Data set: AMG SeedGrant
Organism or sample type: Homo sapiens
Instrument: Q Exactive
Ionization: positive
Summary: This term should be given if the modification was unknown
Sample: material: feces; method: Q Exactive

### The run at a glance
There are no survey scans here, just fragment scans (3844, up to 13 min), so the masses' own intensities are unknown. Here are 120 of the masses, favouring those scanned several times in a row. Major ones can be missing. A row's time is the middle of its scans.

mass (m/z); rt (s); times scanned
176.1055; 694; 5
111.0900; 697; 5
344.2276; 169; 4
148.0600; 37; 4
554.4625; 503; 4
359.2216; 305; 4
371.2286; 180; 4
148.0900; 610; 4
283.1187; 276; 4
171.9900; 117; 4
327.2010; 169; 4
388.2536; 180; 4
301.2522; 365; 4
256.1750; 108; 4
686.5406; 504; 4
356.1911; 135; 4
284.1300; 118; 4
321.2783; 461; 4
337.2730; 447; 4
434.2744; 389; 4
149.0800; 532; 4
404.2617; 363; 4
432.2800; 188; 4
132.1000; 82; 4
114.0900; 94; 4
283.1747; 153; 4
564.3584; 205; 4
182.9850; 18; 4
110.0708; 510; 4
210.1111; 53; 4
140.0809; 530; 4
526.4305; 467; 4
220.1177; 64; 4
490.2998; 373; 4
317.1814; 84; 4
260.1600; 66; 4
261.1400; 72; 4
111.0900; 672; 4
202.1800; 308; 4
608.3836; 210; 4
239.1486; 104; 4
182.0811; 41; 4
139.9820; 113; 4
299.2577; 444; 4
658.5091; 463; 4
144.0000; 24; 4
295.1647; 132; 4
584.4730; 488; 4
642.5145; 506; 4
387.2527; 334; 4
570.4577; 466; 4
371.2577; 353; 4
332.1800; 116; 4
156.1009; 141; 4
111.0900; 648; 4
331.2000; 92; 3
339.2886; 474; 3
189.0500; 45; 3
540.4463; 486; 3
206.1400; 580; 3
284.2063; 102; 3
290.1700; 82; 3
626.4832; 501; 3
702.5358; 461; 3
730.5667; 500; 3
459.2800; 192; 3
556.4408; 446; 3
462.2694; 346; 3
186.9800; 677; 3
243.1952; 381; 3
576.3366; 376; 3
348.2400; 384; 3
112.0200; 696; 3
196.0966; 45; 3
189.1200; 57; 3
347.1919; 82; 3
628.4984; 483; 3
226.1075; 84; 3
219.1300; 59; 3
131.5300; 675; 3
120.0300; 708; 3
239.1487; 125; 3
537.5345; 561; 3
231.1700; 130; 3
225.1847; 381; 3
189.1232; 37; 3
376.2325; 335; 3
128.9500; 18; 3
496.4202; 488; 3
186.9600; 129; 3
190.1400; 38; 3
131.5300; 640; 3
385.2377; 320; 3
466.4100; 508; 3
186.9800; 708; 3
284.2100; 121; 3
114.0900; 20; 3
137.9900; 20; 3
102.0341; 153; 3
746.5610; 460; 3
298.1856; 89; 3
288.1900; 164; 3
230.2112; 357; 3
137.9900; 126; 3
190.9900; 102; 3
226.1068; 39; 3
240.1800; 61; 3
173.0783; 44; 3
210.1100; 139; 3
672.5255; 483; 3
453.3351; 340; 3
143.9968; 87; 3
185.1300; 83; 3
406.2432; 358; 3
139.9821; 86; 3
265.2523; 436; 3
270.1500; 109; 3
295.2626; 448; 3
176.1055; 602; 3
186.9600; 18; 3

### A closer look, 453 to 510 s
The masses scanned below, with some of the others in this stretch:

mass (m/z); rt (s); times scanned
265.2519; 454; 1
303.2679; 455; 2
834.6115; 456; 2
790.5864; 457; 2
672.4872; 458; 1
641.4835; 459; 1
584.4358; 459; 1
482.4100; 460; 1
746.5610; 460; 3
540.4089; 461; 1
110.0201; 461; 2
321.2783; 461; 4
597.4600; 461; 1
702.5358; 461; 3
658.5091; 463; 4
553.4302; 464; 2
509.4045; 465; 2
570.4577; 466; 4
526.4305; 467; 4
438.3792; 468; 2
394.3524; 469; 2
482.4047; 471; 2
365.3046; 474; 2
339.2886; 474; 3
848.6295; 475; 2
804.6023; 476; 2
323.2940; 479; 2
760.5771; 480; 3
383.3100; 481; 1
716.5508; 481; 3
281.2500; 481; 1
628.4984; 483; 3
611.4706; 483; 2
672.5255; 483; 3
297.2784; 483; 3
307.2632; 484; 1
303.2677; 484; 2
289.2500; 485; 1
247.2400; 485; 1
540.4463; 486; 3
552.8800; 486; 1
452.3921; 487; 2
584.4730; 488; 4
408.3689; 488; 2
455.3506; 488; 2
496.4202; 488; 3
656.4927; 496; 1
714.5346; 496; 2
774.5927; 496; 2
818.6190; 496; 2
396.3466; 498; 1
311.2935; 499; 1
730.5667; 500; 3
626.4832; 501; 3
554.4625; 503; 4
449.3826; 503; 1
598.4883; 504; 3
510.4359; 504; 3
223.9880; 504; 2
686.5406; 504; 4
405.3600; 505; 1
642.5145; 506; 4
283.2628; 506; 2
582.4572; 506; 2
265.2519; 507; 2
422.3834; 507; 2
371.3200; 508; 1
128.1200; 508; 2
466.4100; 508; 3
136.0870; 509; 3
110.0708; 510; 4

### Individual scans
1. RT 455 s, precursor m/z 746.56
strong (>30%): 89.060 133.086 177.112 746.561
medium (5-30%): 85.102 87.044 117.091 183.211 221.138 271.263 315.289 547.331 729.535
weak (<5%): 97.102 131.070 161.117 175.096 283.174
By mass alone: 133.086 C6H13O3+, 117.091 C6H13O2+, 89.060 C4H9O2+, 87.044 C4H7O2+, 85.102 C6H13+.

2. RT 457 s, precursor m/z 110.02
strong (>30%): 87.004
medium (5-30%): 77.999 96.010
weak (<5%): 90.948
Likely inorganic or metal-containing ion.

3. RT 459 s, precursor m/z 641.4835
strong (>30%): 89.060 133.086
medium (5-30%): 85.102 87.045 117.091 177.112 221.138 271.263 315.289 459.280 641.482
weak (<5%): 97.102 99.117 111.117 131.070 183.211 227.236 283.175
By mass alone: 133.086 C6H13O3+, 117.091 C6H13O2+, 89.060 C4H9O2+, 87.045 C4H7O2+, 85.102 C6H13+.

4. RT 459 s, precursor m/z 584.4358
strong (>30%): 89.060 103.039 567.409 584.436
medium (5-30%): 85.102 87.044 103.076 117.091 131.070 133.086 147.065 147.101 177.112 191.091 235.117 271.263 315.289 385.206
By mass alone: 133.086 C6H13O3+, 131.070 C6H11O3+, 117.091 C6H13O2+, 103.076 C5H11O2+, 103.039 C4H7O3+, 89.060 C4H9O2+, 87.044 C4H7O2+, 85.102 C6H13+.

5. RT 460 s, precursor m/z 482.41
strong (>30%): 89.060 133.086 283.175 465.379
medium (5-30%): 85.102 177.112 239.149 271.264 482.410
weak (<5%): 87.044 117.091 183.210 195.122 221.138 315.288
By mass alone: 133.086 C6H13O3+, 89.060 C4H9O2+, 85.102 C6H13+.

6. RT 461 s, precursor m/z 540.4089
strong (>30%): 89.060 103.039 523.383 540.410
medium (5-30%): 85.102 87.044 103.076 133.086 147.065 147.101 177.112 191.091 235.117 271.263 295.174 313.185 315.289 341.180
By mass alone: 133.086 C6H13O3+, 103.076 C5H11O2+, 103.039 C4H7O3+, 89.060 C4H9O2+, 87.044 C4H7O2+, 85.102 C6H13+.

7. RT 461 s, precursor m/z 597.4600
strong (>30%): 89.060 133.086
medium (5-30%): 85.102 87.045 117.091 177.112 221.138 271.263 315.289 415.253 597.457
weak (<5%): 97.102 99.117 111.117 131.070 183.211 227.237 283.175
By mass alone: 133.086 C6H13O3+, 117.091 C6H13O2+, 89.060 C4H9O2+, 87.045 C4H7O2+, 85.102 C6H13+.

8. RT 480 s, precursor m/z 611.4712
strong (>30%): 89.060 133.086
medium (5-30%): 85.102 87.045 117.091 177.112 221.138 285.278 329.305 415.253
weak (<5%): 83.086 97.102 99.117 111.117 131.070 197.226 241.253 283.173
By mass alone: 133.086 C6H13O3+, 117.091 C6H13O2+, 89.060 C4H9O2+, 87.045 C4H7O2+, 85.102 C6H13+.

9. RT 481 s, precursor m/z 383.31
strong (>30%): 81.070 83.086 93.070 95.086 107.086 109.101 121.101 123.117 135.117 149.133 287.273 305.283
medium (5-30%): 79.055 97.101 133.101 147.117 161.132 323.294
By mass alone: 161.132 C12H17+, 149.133 C11H17+, 147.117 C11H15+, 135.117 C10H15+, 133.101 C10H13+, 123.117 C9H15+, 121.101 C9H13+, 109.101 C8H13+, 107.086 C8H11+, 97.101 C7H13+, 95.086 C7H11+, 93.070 C7H9+, 83.086 C6H11+, 81.070 C6H9+, 79.055 C6H7+.

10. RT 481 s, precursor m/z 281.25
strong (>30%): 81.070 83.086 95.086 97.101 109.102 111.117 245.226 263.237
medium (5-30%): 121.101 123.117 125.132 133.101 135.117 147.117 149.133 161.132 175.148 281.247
By mass alone: 83.086 C6H11+, 81.070 C6H9+.

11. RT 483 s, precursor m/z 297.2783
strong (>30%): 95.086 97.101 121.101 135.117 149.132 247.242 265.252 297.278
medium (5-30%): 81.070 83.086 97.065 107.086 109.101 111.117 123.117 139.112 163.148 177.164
Level 4: C19H36O2 | [M+H]+.
Annotated peaks:
- m/z 297.278 C19H37O2+ precursor
- m/z 265.252 C18H33O+ (loss of CH4O)
- m/z 247.242 C18H31+
- m/z 163.148 C12H19+
- m/z 149.132 C11H17+
- m/z 139.112 C9H15O+
- m/z 135.117 C10H15+
- m/z 123.117 C9H15+
- m/z 121.101 C9H13+
- m/z 111.117 C8H15+
- m/z 109.101 C8H13+
- m/z 107.086 C8H11+
- m/z 97.101 C7H13+
- m/z 97.065 C6H9O+
- m/z 95.086 C7H11+
- m/z 83.086 C6H11+
- m/z 81.070 C6H9+

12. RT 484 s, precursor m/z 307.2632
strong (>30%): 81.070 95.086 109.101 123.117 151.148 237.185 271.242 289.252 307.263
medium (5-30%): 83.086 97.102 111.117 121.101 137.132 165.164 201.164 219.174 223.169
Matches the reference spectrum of FA 20:2;O: C20H36O3, ion [M+H-H2O]+.
Annotated peaks:
- m/z 307.263 C20H35O2+ precursor
- m/z 289.252 C20H33O+ (loss of H2O)
- m/z 271.242 C20H31+ (loss of 2 H2O)
- m/z 237.185 C15H25O2+ (loss of C5H10)
- m/z 223.169 C14H23O2+ (loss of C6H12)
- m/z 219.174 C15H23O+ (loss of C5H12O)
- m/z 165.164 C12H21+
- m/z 151.148 C11H19+
- m/z 137.132 C10H17+
- m/z 123.117 C9H15+
- m/z 121.101 C9H13+
- m/z 111.117 C8H15+
- m/z 109.101 C8H13+
- m/z 97.102 C7H13+
- m/z 95.086 C7H11+
- m/z 83.086 C6H11+
- m/z 81.070 C6H9+

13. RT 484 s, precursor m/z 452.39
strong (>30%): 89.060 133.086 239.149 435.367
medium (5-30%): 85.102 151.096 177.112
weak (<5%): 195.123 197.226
By mass alone: 133.086 C6H13O3+, 89.060 C4H9O2+, 85.102 C6H13+.

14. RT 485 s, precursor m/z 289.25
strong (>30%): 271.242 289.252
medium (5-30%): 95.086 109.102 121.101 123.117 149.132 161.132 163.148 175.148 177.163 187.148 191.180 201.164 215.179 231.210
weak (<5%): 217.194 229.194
By mass alone: 123.117 C9H15+, 109.102 C8H13+, 95.086 C7H11+.

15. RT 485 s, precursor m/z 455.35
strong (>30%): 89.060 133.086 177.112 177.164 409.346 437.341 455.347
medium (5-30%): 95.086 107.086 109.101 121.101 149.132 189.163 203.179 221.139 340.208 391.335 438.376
Level 3: C30H46O3 | [M+H]+ | Betulonic acid or isomer | C=C(C)C1CCC2(C(=O)O)CCC3(C)C(CCC4C5(C)CCC(=O)C(C)(C)C5CCC43C)C12.
Annotated peaks:
- m/z 455.347 C30H47O3+ precursor
- m/z 437.341 C30H45O2+ (loss of H2O)
- m/z 409.346 C29H45O+ (loss of CH2O2)
- m/z 391.335 C29H43+ (loss of CH2O2 + H2O)
- m/z 203.179 C15H23+
- m/z 189.163 C14H21+
- m/z 177.164 C13H21+
- m/z 149.132 C11H17+
- m/z 121.101 C9H13+
- m/z 109.101 C8H13+
- m/z 107.086 C8H11+
- m/z 95.086 C7H11+

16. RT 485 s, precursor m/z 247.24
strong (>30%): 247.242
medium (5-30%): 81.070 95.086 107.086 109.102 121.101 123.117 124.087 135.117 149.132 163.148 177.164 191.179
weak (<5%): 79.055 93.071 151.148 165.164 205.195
By mass alone: 163.148 C12H19+, 151.148 C11H19+, 149.132 C11H17+, 135.117 C10H15+.

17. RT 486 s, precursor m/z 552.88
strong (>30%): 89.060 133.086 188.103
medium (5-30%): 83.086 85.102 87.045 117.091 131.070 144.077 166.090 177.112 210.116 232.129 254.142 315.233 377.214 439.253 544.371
By mass alone: 133.086 C6H13O3+, 131.070 C6H11O3+, 117.091 C6H13O2+, 89.060 C4H9O2+, 87.045 C4H7O2+, 85.102 C6H13+, 83.086 C6H11+.

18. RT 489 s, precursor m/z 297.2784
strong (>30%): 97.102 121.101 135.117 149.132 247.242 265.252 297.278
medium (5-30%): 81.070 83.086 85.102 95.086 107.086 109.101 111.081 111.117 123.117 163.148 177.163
Best formula C19H36O2 as [M+H]+; not identified further.
Annotated peaks:
- m/z 297.278 C19H37O2+ precursor
- m/z 265.252 C18H33O+ (loss of CH4O)
- m/z 247.242 C18H31+
- m/z 163.148 C12H19+
- m/z 149.132 C11H17+
- m/z 135.117 C10H15+
- m/z 123.117 C9H15+
- m/z 121.101 C9H13+
- m/z 111.117 C8H15+
- m/z 111.081 C7H11O+
- m/z 109.101 C8H13+
- m/z 107.086 C8H11+
- m/z 97.102 C7H13+
- m/z 95.086 C7H11+
- m/z 85.102 C6H13+
- m/z 83.086 C6H11+
- m/z 81.070 C6H9+

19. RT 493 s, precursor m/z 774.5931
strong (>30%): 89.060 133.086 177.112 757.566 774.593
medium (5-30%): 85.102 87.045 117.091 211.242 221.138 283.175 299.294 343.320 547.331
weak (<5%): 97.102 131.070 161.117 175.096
By mass alone: 133.086 C6H13O3+, 117.091 C6H13O2+, 89.060 C4H9O2+, 87.045 C4H7O2+, 85.102 C6H13+.

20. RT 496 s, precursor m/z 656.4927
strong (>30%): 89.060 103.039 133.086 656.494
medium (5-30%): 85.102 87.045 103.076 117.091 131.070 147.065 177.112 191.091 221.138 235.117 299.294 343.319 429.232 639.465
By mass alone: 133.086 C6H13O3+, 131.070 C6H11O3+, 117.091 C6H13O2+, 103.076 C5H11O2+, 103.039 C4H7O3+, 89.060 C4H9O2+, 87.045 C4H7O2+, 85.102 C6H13+.

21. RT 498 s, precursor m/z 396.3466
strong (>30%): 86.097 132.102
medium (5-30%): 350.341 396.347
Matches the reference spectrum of FA 18:1 amide of leucine: C24H45NO3, ion [M+H]+.
Annotated peaks:
- m/z 396.347 C24H46NO3+ precursor
- m/z 350.341 C23H44NO+ (loss of CH2O2)
- m/z 132.102 C6H14NO2+
- m/z 86.097 C5H12N+

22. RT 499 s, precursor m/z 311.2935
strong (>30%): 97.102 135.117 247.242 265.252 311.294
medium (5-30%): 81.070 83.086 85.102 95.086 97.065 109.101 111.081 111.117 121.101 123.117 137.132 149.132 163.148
C20H38O2, seen as [M+H]+: FA 18:1 ethyl ester. The chain is known only by its carbons and double bonds.
Annotated peaks:
- m/z 311.294 C20H39O2+ precursor
- m/z 265.252 C18H33O+ (loss of C2H6O)
- m/z 247.242 C18H31+
- m/z 163.148 C12H19+
- m/z 149.132 C11H17+
- m/z 137.132 C10H17+
- m/z 135.117 C10H15+
- m/z 123.117 C9H15+
- m/z 121.101 C9H13+
- m/z 111.117 C8H15+
- m/z 111.081 C7H11O+
- m/z 109.101 C8H13+
- m/z 97.102 C7H13+
- m/z 97.065 C6H9O+
- m/z 95.086 C7H11+
- m/z 85.102 C6H13+
- m/z 83.086 C6H11+
- m/z 81.070 C6H9+

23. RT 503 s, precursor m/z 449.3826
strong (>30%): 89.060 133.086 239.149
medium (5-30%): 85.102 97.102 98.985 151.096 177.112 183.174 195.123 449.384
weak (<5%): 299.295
By mass alone: 133.086 C6H13O3+, 97.102 C7H13+, 89.060 C4H9O2+, 85.102 C6H13+.

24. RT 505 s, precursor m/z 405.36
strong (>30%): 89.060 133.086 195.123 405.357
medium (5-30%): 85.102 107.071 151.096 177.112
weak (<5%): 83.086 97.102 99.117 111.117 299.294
By mass alone: 133.086 C6H13O3+, 107.071 C4H11O3+, 89.060 C4H9O2+, 85.102 C6H13+.

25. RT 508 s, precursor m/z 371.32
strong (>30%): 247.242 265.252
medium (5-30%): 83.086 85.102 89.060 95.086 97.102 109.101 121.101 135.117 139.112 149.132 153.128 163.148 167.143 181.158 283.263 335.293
By mass alone: 163.148 C12H19+, 153.128 C10H17O+, 149.132 C11H17+, 135.117 C10H15+, 121.101 C9H13+, 109.101 C8H13+, 97.102 C7H13+, 95.086 C7H11+, 89.060 C4H9O2+, 85.102 C6H13+, 83.086 C6H11+.

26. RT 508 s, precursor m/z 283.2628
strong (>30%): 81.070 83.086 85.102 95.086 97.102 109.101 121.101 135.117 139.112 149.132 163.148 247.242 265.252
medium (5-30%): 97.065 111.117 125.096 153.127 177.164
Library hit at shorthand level: FA 18:1 | C18H34O2 | [M+H]+. The chain is known only by its carbons and double bonds.
Annotated peaks:
- m/z 265.252 C18H33O+ (loss of H2O)
- m/z 247.242 C18H31+ (loss of 2 H2O)
- m/z 153.127 C10H17O+
- m/z 149.132 C11H17+
- m/z 139.112 C9H15O+
- m/z 135.117 C10H15+
- m/z 125.096 C8H13O+
- m/z 121.101 C9H13+
- m/z 111.117 C8H15+
- m/z 109.101 C8H13+
- m/z 97.102 C7H13+
- m/z 97.065 C6H9O+
- m/z 95.086 C7H11+

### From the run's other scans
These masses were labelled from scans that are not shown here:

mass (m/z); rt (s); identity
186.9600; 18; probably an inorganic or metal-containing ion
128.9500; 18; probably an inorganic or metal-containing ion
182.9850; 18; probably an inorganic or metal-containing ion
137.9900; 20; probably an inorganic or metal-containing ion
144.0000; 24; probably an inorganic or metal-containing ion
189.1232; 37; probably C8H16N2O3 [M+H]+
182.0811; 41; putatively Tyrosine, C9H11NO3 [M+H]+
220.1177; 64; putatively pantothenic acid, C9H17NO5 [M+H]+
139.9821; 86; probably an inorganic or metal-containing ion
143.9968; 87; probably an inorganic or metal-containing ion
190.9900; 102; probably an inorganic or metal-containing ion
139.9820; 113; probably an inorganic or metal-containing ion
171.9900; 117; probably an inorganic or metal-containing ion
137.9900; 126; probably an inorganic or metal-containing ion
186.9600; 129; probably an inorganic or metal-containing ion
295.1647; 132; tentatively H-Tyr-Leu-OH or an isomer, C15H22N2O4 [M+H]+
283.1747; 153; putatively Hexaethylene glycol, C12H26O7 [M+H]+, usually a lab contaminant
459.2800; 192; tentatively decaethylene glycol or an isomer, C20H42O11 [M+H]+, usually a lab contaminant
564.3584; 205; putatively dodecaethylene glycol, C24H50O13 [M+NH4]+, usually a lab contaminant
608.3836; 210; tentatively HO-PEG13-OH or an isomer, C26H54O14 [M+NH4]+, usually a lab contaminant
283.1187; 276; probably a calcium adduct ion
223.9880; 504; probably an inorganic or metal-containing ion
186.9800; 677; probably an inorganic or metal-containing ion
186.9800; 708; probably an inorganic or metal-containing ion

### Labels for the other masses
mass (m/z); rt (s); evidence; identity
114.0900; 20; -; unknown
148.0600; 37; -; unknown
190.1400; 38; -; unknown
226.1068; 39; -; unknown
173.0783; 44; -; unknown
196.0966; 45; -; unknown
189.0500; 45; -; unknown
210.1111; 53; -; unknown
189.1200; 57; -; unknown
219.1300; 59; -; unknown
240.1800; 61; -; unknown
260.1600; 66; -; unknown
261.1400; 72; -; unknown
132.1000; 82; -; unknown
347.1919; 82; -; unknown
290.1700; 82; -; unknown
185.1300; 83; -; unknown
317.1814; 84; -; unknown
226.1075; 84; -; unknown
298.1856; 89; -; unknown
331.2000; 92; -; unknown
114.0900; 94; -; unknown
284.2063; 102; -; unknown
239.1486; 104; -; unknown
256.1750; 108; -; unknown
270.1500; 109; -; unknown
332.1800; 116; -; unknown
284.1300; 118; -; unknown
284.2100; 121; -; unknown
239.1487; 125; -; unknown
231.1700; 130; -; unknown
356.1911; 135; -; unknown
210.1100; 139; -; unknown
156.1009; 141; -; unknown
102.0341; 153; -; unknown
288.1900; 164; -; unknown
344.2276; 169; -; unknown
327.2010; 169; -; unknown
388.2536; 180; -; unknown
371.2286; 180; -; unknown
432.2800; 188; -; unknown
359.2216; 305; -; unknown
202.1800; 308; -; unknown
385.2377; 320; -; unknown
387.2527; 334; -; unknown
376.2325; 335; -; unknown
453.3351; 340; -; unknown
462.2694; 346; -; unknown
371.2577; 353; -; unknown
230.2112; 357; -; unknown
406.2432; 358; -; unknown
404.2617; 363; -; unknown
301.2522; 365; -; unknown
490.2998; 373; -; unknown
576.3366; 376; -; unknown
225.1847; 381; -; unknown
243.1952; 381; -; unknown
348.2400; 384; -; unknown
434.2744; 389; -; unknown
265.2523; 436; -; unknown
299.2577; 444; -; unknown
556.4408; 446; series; likely a PEG-type polymer or detergent, in a series 44.026 Da apart in neutral mass
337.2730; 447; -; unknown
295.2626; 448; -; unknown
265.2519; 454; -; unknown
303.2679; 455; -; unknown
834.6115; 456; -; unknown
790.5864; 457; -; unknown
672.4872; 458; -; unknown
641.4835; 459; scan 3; unknown
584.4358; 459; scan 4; unknown
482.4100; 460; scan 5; unknown
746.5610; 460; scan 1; unknown
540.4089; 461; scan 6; unknown
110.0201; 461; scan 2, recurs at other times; probably an inorganic or metal-containing ion (perhaps background, or a peak's tail)
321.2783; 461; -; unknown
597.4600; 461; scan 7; unknown
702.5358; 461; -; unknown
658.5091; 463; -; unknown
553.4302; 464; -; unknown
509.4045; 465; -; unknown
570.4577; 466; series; likely a PEG-type polymer or detergent, in a series 44.026 Da apart in neutral mass
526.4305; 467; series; likely a PEG-type polymer or detergent, in a series 44.026 Da apart in neutral mass
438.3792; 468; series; likely a PEG-type polymer or detergent, in a series 44.026 Da apart in neutral mass
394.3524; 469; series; likely a PEG-type polymer or detergent, in a series 44.026 Da apart in neutral mass
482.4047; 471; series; likely a PEG-type polymer or detergent, in a series 44.026 Da apart in neutral mass
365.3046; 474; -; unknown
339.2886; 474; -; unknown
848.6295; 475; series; likely a PEG-type polymer or detergent, in a series 44.026 Da apart in neutral mass
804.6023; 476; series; likely a PEG-type polymer or detergent, in a series 44.026 Da apart in neutral mass
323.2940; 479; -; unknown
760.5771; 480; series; likely a PEG-type polymer or detergent, in a series 44.026 Da apart in neutral mass
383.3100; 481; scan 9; unknown
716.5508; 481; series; likely a PEG-type polymer or detergent, in a series 44.026 Da apart in neutral mass
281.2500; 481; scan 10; unknown
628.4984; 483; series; likely a PEG-type polymer or detergent, in a series 44.026 Da apart in neutral mass
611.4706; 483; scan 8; unknown
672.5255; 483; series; likely a PEG-type polymer or detergent, in a series 44.026 Da apart in neutral mass
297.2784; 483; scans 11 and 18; probably C19H36O2 [M+H]+
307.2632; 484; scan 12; putatively FA 20:2;O, C20H36O3 [M+H-H2O]+
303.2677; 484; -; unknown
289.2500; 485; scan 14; unknown
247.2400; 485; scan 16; unknown
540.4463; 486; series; likely a PEG-type polymer or detergent, in a series 44.026 Da apart in neutral mass
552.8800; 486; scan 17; unknown
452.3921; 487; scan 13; unknown
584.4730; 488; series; likely a PEG-type polymer or detergent, in a series 44.026 Da apart in neutral mass
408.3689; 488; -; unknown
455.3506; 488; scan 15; tentatively Betulonic acid or an isomer, C30H46O3 [M+H]+
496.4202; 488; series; likely a PEG-type polymer or detergent, in a series 44.026 Da apart in neutral mass
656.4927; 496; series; likely a PEG-type polymer or detergent, in a series 44.026 Da apart in neutral mass
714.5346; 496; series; likely a PEG-type polymer or detergent, in a series 44.026 Da apart in neutral mass
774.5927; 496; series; likely a PEG-type polymer or detergent, in a series 44.026 Da apart in neutral mass
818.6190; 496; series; likely a PEG-type polymer or detergent, in a series 44.026 Da apart in neutral mass
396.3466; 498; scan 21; putatively FA 18:1 amide of leucine, C24H45NO3 [M+H]+
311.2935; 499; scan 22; putatively FA 18:1 ethyl ester, C20H38O2 [M+H]+
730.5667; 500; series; likely a PEG-type polymer or detergent, in a series 44.026 Da apart in neutral mass
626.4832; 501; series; likely a PEG-type polymer or detergent, in a series 44.026 Da apart in neutral mass
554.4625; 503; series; likely a PEG-type polymer or detergent, in a series 44.026 Da apart in neutral mass
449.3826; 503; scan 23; unknown
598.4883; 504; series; likely a PEG-type polymer or detergent, in a series 44.026 Da apart in neutral mass
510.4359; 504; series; likely a PEG-type polymer or detergent, in a series 44.026 Da apart in neutral mass
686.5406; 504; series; likely a PEG-type polymer or detergent, in a series 44.026 Da apart in neutral mass
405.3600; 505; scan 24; unknown
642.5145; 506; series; likely a PEG-type polymer or detergent, in a series 44.026 Da apart in neutral mass
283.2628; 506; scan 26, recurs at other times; putatively FA 18:1, C18H34O2 [M+H]+ (perhaps background, or a peak's tail)
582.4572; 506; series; likely a PEG-type polymer or detergent, in a series 44.026 Da apart in neutral mass
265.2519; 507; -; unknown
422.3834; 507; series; likely a PEG-type polymer or detergent, in a series 44.026 Da apart in neutral mass
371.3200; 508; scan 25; unknown
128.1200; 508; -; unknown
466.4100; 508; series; likely a PEG-type polymer or detergent, in a series 44.026 Da apart in neutral mass
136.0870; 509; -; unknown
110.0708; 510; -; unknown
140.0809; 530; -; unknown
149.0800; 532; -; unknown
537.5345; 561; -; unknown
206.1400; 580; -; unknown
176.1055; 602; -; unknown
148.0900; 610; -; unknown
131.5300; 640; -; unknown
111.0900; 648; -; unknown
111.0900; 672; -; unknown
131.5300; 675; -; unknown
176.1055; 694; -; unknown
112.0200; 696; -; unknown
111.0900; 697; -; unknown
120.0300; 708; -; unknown